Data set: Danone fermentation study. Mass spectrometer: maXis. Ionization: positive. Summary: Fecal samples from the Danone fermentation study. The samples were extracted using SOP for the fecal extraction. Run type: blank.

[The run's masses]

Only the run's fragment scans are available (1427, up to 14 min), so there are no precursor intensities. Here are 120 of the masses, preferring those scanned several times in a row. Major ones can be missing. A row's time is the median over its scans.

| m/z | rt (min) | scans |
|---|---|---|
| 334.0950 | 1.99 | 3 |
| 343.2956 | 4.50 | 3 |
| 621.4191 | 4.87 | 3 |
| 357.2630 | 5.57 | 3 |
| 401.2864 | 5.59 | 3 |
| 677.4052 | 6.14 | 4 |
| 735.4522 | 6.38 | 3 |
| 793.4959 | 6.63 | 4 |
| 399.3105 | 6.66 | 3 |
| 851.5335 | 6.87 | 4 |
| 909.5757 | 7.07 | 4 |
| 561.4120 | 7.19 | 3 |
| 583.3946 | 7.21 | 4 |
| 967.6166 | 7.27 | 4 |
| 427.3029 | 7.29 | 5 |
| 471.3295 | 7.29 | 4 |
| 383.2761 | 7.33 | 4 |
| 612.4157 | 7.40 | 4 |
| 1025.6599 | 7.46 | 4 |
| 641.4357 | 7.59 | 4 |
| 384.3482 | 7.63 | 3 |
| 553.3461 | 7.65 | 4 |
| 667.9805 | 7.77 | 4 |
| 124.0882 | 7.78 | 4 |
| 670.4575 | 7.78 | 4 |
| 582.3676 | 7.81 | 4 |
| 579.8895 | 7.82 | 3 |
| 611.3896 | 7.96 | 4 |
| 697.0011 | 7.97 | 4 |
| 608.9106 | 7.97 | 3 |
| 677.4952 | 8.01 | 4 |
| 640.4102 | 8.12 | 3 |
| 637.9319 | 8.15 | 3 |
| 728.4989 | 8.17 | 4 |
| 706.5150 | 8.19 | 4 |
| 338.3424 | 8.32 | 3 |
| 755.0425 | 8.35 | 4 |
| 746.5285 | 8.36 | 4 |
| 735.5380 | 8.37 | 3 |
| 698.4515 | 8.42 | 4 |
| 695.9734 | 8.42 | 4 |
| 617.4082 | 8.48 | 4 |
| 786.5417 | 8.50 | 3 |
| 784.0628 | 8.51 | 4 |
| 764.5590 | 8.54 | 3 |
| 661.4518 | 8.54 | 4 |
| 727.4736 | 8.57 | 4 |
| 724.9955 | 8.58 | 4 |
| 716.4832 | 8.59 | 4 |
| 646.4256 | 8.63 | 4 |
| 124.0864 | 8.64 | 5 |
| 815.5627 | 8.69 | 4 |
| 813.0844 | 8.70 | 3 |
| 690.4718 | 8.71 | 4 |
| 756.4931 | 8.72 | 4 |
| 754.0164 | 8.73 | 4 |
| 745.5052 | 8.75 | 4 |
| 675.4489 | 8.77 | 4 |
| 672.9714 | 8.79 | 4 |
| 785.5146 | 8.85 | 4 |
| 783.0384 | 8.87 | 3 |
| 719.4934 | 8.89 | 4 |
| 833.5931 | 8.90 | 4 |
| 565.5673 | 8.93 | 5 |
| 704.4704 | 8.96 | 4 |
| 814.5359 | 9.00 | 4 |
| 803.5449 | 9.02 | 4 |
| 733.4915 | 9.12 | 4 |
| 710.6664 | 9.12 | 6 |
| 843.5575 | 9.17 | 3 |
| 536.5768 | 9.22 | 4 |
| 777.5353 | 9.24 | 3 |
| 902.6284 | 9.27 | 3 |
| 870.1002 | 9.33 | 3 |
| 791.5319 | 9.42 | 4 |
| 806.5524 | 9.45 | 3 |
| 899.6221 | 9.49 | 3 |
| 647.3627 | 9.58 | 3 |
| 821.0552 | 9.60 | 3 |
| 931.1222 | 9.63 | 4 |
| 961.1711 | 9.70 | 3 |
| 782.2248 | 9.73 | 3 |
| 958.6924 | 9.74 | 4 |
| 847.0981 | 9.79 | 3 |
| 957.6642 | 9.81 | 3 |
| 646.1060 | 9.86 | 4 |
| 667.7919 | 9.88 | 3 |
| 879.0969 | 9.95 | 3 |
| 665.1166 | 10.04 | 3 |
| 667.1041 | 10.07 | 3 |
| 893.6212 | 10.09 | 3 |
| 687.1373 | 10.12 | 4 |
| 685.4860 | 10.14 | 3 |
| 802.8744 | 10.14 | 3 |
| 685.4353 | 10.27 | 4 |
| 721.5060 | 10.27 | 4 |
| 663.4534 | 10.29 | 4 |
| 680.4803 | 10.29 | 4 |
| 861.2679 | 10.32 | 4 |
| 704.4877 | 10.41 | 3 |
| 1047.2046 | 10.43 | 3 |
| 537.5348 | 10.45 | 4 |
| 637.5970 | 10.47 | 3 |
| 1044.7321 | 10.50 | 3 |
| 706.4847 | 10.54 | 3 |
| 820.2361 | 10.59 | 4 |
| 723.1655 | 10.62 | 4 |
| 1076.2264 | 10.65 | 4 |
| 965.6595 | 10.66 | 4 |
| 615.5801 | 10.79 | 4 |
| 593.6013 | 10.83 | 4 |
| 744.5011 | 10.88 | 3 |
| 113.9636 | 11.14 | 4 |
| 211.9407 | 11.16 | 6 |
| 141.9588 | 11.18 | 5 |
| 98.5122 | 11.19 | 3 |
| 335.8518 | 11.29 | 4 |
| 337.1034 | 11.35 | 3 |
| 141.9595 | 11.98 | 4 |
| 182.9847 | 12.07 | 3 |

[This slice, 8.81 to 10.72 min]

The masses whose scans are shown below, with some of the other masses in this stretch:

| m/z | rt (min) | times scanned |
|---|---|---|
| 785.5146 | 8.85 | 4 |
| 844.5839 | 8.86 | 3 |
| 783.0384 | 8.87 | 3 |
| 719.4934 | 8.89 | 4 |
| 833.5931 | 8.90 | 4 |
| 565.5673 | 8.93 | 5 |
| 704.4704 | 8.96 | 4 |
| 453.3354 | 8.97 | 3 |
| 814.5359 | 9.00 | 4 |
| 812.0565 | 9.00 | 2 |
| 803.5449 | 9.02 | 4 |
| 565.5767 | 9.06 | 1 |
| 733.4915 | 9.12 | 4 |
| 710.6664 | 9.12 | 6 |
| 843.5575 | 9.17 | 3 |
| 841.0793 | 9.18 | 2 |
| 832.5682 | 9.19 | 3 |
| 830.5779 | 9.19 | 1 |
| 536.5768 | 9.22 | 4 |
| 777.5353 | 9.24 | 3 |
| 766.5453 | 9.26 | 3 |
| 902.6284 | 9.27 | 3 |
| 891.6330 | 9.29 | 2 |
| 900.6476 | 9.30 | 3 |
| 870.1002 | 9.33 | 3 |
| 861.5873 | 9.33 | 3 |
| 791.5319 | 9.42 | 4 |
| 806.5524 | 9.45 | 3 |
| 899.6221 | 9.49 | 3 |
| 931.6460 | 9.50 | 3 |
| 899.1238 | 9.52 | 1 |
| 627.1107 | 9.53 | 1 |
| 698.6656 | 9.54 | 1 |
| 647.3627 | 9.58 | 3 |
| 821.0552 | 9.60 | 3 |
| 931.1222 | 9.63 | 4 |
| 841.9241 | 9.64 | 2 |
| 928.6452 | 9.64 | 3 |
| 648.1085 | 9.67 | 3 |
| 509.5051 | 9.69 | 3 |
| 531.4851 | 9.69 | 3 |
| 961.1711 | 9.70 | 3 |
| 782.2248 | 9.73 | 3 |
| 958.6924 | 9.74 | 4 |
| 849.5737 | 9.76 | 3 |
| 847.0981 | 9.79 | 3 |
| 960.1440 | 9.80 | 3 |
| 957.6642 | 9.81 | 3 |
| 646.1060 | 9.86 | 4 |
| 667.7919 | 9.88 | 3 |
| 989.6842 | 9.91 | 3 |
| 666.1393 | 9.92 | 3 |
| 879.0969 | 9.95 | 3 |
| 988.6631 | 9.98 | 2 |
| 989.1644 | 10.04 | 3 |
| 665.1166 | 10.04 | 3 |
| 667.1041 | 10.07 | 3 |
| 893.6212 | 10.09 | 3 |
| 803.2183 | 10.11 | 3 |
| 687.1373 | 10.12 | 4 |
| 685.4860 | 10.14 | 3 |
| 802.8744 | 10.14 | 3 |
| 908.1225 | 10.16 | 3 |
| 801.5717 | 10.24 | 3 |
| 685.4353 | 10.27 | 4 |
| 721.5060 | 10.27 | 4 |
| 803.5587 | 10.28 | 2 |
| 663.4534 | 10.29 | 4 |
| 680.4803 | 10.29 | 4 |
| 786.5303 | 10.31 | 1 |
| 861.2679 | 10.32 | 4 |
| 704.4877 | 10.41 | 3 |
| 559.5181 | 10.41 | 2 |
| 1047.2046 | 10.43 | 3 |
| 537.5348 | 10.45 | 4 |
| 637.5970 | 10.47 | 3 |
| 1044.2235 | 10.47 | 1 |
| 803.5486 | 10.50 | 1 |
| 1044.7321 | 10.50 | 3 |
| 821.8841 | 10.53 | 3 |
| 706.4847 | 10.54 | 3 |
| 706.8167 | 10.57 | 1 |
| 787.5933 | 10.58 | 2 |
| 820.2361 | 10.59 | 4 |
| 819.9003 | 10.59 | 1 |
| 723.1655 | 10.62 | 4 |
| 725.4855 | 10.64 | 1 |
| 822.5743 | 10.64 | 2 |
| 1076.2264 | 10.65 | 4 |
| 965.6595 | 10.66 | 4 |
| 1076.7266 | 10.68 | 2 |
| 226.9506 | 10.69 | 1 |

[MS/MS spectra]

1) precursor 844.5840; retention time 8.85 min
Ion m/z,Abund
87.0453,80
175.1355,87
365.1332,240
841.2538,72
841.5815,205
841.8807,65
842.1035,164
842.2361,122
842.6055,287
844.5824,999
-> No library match. Formula: undetermined.

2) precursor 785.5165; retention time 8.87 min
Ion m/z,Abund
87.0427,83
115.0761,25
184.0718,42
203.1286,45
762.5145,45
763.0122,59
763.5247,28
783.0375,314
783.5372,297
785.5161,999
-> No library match. Formula: undetermined. By mass alone: 115.0761 C6H11O2+.

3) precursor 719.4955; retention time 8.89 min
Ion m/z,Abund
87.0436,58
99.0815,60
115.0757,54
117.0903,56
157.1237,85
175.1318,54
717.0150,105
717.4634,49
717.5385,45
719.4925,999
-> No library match. Formula: undetermined. By mass alone: 115.0757 C6H11O2+, 87.0436 C4H7O2+.

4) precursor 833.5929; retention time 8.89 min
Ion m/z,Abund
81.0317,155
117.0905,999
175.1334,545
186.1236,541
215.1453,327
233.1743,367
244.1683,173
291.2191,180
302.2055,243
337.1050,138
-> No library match. Formula: undetermined.

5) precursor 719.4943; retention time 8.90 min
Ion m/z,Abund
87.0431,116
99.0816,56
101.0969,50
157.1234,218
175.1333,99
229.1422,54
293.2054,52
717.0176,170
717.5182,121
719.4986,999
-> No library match. Formula: undetermined. By mass alone: 101.0969 C6H13O+, 87.0431 C4H7O2+.

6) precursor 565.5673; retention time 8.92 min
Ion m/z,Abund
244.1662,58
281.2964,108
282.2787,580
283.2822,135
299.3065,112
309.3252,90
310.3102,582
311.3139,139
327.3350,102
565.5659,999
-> Likely N-[2-(hexadecanoylamino)ethyl]octadecanamide, CCCCCCCCCCCCCCCCCC(=O)NCCNC(=O)CCCCCCCCCCCCCCC or a close isomer (C36H72N2O2, [M+H]+). Estimated probability 0.72.
Annotated peaks: 281.2964: C18H37N2+ | 282.2787: C18H36NO+ | 299.3065: C18H39N2O+ | 309.3252: C20H41N2+ | 310.3102: C20H40NO+ | 327.3350: C20H43N2O+ | 565.5659: C36H73N2O2+ (precursor)

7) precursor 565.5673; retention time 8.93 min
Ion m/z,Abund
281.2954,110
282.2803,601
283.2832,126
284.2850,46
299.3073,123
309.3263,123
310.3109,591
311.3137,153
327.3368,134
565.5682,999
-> Likely N-[2-(hexadecanoylamino)ethyl]octadecanamide, CCCCCCCCCCCCCCCCCC(=O)NCCNC(=O)CCCCCCCCCCCCCCC or a close isomer (C36H72N2O2, [M+H]+). Estimated probability 0.72. Class: Fatty Acyls.
Annotated peaks: 281.2954: C18H37N2+ | 282.2803: C18H36NO+ | 309.3263: C20H41N2+ | 310.3109: C20H40NO+ | 327.3368: C20H43N2O+ | 565.5682: C36H73N2O2+ (precursor)

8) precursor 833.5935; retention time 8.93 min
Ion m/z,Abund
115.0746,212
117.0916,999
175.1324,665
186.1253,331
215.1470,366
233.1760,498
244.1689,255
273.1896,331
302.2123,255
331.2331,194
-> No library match. Formula: undetermined. By mass alone: 117.0916 C6H13O2+.

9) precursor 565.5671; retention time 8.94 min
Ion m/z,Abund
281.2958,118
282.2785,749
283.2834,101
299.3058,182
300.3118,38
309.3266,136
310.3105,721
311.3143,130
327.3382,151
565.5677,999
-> Likely N-[2-(hexadecanoylamino)ethyl]octadecanamide, CCCCCCCCCCCCCCCCCC(=O)NCCNC(=O)CCCCCCCCCCCCCCC or a close isomer (C36H72N2O2, [M+H]+). Estimated probability 0.73.
Annotated peaks: 281.2958: C18H37N2+ | 282.2785: C18H36NO+ | 299.3058: C18H39N2O+ | 309.3266: C20H41N2+ | 310.3105: C20H40NO+ | 327.3382: C20H43N2O+ | 565.5677: C36H73N2O2+ (precursor)

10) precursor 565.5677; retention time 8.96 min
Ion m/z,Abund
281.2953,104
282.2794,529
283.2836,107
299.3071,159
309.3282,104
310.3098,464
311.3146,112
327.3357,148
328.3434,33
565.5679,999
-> Likely N-[2-(hexadecanoylamino)ethyl]octadecanamide, CCCCCCCCCCCCCCCCCC(=O)NCCNC(=O)CCCCCCCCCCCCCCC or a close isomer (C36H72N2O2, [M+H]+). Estimated probability 0.73. Class: Fatty Acyls.
Annotated peaks: 281.2953: C18H37N2+ | 282.2794: C18H36NO+ | 310.3098: C20H40NO+ | 327.3357: C20H43N2O+ | 565.5679: C36H73N2O2+ (precursor)

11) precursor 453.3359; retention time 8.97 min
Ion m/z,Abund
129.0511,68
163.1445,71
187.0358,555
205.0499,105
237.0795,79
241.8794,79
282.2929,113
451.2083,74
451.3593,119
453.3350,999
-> Ion formula probably C30H45O3+. This scan alone may not settle the call.

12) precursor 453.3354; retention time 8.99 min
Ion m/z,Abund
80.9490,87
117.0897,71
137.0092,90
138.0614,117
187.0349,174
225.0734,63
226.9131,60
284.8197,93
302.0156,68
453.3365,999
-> Ion formula probably C30H45O3+. This scan alone may not settle the call.

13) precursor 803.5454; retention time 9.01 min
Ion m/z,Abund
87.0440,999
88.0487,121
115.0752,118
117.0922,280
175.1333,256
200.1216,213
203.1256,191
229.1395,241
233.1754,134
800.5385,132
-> Ion formula probably C48H76NaO8+. This scan alone may not settle the call. Estimated probability 0.75.
Annotated peaks: 87.0440: C4H7O2+ | 115.0752: C6H11O2+ | 175.1333: C9H19O3+ | 229.1395: C10H22NaO4+ | 233.1754: C12H25O4+

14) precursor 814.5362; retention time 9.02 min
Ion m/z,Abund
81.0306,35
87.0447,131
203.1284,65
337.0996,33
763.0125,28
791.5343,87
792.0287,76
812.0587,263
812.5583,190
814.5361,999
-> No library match. Formula: undetermined. By mass alone: 87.0447 C4H7O2+.

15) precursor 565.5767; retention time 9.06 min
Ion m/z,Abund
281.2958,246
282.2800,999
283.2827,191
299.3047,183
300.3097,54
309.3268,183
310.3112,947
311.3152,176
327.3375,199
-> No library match. Formula candidates: C35H73N4O+, score 0.22.

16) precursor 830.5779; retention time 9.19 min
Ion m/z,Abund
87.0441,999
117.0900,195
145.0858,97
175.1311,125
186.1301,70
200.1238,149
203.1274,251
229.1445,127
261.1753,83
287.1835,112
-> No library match. Formula: undetermined. By mass alone: 145.0858 C7H13O3+, 87.0441 C4H7O2+.

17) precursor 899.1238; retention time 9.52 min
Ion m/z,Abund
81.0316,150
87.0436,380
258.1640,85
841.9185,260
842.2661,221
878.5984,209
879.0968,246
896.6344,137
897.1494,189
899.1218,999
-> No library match. Formula: undetermined. By mass alone: 87.0436 C4H7O2+.

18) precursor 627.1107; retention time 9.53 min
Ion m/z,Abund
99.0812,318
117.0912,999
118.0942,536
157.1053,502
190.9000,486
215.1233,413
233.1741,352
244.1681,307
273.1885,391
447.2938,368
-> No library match. Formula: undetermined. By mass alone: 117.0912 C6H13O2+, 99.0812 C6H11O+.

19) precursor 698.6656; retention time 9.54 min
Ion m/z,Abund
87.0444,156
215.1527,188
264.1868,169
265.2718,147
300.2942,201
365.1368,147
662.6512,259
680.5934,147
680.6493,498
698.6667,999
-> Ion formula probably C43H88NO5+.

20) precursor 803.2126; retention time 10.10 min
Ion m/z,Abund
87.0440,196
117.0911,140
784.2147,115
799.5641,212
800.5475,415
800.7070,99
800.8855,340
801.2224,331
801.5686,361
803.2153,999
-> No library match. Formula: undetermined. By mass alone: 117.0911 C6H13O2+, 87.0440 C4H7O2+.

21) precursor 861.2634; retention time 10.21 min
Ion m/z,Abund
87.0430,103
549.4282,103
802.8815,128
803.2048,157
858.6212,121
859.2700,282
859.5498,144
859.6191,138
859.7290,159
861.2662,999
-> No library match. Formula: undetermined. By mass alone: 87.0430 C4H7O2+.

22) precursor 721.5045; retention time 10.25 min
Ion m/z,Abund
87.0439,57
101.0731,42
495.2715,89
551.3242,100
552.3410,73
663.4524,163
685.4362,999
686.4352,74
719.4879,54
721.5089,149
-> Ion formula probably C44H70N2O4P+. This ion alone may not settle the call. Some main peaks are unassigned, so the spectrum may be mixed.

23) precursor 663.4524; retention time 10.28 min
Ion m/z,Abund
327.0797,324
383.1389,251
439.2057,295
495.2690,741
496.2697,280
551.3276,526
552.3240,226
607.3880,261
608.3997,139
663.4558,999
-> [M+H]+, C42H63O4P, CC(C)(C)c1ccc(OP(=O)(Oc2ccc(C(C)(C)C)cc2C(C)(C)C)Oc2ccc(C(C)(C)C)cc2C(C)(C)C)c(C(C)(C)C)c1, Tris(2,4-di-tert-butylphenyl)phosphate [level 2]. Class: Organic phosphoric acids and derivatives.
Annotated peaks: 383.1389: C22H24O4P+ | 551.3276: C34H48O4P+ (loss of C8H16) | 607.3880: C38H56O4P+ (loss of C4H8) | 608.3997: C38H57O4P+• | 663.4558: C42H64O4P+ (precursor)

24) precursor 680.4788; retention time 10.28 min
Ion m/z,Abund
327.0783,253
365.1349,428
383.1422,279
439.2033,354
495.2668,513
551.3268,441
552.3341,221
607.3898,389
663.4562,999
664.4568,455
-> Elutes with scan 23, and together they fit one molecule, C42H63O4P, as [M+H]+ there and [M+NH4]+ here. Likely Tris(2,4-di-tert-butylphenyl)phosphate, CC(C)(C)c1ccc(OP(=O)(Oc2ccc(C(C)(C)C)cc2C(C)(C)C)Oc2ccc(C(C)(C)C)cc2C(C)(C)C)c(C(C)(C)C)c1 (C42H63O4P, [M+NH4]+). Estimated probability 0.81. Class: Organic phosphoric acids and derivatives.
Structure candidates for C42H63O4P [M+NH4]+, most likely first: Tris(2,4-di-tert-butylphenyl)phosphate, CC(C)(C)c1ccc(OP(=O)(Oc2ccc(C(C)(C)C)cc2C(C)(C)C)Oc2ccc(C(C)(C)C)cc2C(C)(C)C)c(C(C)(C)C)c1 (0.81) | something else (0.19)
Annotated peaks: 383.1422: C22H24O4P+ | 439.2033: C26H32O4P+ | 495.2668: C30H40O4P+ (loss of C12H27N) | 551.3268: C34H48O4P+ (loss of C8H19N) | 552.3341: C34H49O4P+• | 607.3898: C38H56O4P+ (loss of C4H11N) | 663.4562: C42H64O4P+ (loss of NH3)

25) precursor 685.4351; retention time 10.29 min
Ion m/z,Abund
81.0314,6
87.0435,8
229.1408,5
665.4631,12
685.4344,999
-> Comes out with scan 23, and the two masses fit one molecule, C42H63O4P, as [M+H]+ there and [M+Na]+ here. That would make the ion C42H63NaO4P+.

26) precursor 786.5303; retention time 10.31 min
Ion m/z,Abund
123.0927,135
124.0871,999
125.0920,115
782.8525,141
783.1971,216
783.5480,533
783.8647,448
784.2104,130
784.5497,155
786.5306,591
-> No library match. Formula: undetermined.

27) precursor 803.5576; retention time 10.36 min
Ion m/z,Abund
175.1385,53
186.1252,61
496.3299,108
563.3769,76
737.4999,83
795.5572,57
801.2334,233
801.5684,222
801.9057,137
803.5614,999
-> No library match. Formula: undetermined.

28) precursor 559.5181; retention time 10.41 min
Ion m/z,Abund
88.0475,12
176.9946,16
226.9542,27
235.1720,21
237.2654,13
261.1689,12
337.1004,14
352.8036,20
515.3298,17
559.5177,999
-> Ion formula C34H68N2NaO2+; adduct and structure open. This ion alone may not settle the call.

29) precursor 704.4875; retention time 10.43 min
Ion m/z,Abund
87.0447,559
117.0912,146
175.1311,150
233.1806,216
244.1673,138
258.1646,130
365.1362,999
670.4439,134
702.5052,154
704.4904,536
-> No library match. Formula: undetermined. By mass alone: 117.0912 C6H13O2+, 87.0447 C4H7O2+.

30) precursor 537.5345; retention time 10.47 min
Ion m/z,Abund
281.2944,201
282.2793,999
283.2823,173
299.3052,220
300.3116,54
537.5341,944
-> [M+H]+ of C34H68N2O2; a weak lead is N-[2-(hexadecanoylamino)ethyl]hexadecanamide, CCCCCCCCCCCCCCCC(=O)NCCNC(=O)CCCCCCCCCCCCCCC or something close to it. Estimated probability 0.68. Class: Fatty Acyls.
Annotated peaks: 281.2944: C18H37N2+ | 282.2793: C18H36NO+ | 299.3052: C18H39N2O+ | 537.5341: C34H69N2O2+ (precursor)

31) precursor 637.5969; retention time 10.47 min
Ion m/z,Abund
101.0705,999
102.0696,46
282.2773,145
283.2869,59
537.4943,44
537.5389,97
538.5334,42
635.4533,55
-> Reads as inorganic or metal-containing ion. This scan alone may not settle the call. Estimated probability 0.72.

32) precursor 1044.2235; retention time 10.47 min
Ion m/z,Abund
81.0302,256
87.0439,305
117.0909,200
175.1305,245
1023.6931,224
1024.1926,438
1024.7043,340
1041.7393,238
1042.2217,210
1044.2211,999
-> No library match. Formula: undetermined. By mass alone: 87.0439 C4H7O2+.

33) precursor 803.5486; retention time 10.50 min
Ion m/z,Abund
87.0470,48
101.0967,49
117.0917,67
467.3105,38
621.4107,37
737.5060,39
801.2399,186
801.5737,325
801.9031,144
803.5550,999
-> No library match. Formula: undetermined. By mass alone: 117.0917 C6H13O2+, 101.0967 C6H13O+.

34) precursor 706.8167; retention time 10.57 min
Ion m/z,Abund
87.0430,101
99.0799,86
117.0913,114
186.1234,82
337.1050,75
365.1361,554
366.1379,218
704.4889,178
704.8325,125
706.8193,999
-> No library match. Formula: undetermined. By mass alone: 117.0913 C6H13O2+, 87.0430 C4H7O2+.

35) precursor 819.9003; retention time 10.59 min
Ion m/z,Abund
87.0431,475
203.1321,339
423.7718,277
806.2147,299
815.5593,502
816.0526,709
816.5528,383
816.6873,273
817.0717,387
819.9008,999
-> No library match. Formula: undetermined. By mass alone: 87.0431 C4H7O2+.

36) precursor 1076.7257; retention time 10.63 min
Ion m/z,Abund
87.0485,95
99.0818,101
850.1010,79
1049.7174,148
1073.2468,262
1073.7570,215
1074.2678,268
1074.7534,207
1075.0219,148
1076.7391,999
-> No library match. Formula: undetermined. Losses from the precursor: HCN to 1049.7174.

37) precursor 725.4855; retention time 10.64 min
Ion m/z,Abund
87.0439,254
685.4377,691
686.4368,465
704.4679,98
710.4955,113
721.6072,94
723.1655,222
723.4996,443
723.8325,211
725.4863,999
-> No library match. Formula: undetermined. By mass alone: 87.0439 C4H7O2+.

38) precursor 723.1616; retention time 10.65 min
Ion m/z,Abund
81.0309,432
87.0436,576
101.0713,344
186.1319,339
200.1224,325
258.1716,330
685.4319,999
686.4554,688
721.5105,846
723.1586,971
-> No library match. Formula: undetermined. By mass alone: 101.0713 C4H9N2O+, 87.0436 C4H7O2+.

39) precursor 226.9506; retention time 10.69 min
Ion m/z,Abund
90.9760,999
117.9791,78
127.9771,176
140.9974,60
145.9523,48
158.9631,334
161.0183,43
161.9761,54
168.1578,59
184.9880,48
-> Reads as salt cluster ion. Estimated probability 0.80.

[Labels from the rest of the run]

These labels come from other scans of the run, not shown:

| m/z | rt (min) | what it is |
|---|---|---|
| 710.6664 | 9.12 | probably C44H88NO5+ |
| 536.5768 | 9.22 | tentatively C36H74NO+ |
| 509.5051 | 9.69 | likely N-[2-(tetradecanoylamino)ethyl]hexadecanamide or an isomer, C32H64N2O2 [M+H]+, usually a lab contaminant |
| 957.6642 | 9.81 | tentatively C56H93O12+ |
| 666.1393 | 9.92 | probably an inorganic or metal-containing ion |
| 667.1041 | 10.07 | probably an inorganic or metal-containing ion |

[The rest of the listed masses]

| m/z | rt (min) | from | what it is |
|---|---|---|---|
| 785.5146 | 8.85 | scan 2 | unknown |
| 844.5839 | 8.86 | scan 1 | unknown |
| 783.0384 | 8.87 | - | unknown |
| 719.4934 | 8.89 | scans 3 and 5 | unknown |
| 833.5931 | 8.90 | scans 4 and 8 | unknown |
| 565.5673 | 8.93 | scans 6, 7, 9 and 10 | likely N-[2-(hexadecanoylamino)ethyl]octadecanamide or an isomer, C36H72N2O2 [M+H]+, usually a lab contaminant |
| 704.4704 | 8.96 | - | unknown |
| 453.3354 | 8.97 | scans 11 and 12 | tentatively C30H45O3+ |
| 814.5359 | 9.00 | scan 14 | unknown |
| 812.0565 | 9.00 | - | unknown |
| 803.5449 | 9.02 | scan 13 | tentatively C48H76NaO8+ |
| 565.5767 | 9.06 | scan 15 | unknown |
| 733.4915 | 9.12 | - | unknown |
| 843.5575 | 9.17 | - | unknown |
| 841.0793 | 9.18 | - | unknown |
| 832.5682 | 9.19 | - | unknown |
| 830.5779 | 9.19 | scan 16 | unknown |
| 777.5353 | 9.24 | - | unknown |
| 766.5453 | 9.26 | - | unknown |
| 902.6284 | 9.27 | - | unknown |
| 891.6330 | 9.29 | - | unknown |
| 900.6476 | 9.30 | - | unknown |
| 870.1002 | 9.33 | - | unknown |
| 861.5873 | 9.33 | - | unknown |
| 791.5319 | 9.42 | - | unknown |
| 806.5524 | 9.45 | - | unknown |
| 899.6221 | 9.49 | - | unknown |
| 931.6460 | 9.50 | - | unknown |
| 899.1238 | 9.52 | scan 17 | unknown |
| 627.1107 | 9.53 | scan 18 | unknown |
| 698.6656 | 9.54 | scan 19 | tentatively C43H88NO5+ |
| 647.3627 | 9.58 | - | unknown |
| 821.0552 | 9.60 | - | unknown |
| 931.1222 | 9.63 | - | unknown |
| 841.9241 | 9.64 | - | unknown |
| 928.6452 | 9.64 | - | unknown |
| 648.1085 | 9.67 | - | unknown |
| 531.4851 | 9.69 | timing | probably [M+Na]+ of the molecule that gives 509.5051 (C32H64N2O2), usually a lab contaminant |
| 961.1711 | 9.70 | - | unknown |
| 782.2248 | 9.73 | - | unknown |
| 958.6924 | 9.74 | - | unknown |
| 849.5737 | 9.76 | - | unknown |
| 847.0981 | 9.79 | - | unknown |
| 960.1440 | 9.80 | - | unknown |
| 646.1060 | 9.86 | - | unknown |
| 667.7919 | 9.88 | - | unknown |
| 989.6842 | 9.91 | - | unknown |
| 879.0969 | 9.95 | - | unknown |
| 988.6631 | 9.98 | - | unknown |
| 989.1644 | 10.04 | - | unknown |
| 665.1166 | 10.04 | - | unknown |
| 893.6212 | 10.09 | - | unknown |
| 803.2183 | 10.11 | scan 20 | unknown |
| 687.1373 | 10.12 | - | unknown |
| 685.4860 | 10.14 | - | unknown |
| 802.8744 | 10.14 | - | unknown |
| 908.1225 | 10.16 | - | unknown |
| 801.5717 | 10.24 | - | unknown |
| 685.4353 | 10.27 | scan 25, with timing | probably [M+Na]+ of the molecule that gives 663.4534 (putatively Tris(2,4-di-tert-butylphenyl)phosphate), usually a lab contaminant |
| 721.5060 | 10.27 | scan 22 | tentatively C44H70N2O4P+ (the spectrum may be mixed) |
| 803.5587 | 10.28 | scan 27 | unknown |
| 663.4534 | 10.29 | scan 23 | putatively Tris(2,4-di-tert-butylphenyl)phosphate, C42H63O4P [M+H]+, usually a lab contaminant |
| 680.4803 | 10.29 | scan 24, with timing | probably [M+NH4]+ of the molecule that gives 663.4534 (putatively Tris(2,4-di-tert-butylphenyl)phosphate), usually a lab contaminant |
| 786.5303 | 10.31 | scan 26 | unknown |
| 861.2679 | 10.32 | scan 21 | unknown |
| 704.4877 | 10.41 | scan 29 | unknown |
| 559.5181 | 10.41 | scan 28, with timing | probably [M+Na]+ of the molecule that gives 537.5348 (tentatively N-[2-(hexadecanoylamino)ethyl]hexadecanamide or an isomer), usually a lab contaminant |
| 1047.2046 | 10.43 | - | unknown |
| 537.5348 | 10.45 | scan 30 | tentatively N-[2-(hexadecanoylamino)ethyl]hexadecanamide or an isomer, C34H68N2O2 [M+H]+, usually a lab contaminant |
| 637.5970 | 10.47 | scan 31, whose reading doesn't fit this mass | unknown |
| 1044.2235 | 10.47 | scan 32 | unknown |
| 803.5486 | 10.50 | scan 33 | unknown |
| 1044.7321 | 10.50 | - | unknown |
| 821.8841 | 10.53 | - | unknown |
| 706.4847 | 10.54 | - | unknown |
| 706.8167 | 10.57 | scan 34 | unknown |
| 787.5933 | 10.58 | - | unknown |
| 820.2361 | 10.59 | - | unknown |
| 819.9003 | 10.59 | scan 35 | unknown |
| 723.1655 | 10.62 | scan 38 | unknown |
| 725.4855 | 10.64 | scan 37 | unknown |
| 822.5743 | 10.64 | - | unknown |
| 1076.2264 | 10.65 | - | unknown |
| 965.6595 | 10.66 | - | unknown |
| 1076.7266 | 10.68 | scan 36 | unknown |
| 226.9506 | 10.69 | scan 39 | probably a salt cluster ion |

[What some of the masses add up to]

- At 9.69 min, 2 masses probably come from one molecule, likely N-[2-(tetradecanoylamino)ethyl]hexadecanamide or an isomer (C32H64N2O2), usually a lab contaminant: 509.5051 [M+H]+ and 531.4851 [M+Na]+.
- At 10.29 min, 3 masses probably come from one molecule, putatively Tris(2,4-di-tert-butylphenyl)phosphate (C42H63O4P), usually a lab contaminant: 663.4534 [M+H]+, 685.4353 [M+Na]+ and 680.4803 [M+NH4]+.
- At 10.45 min, 2 masses probably come from one molecule, tentatively N-[2-(hexadecanoylamino)ethyl]hexadecanamide or an isomer (C34H68N2O2), usually a lab contaminant: 537.5348 [M+H]+ and 559.5181 [M+Na]+.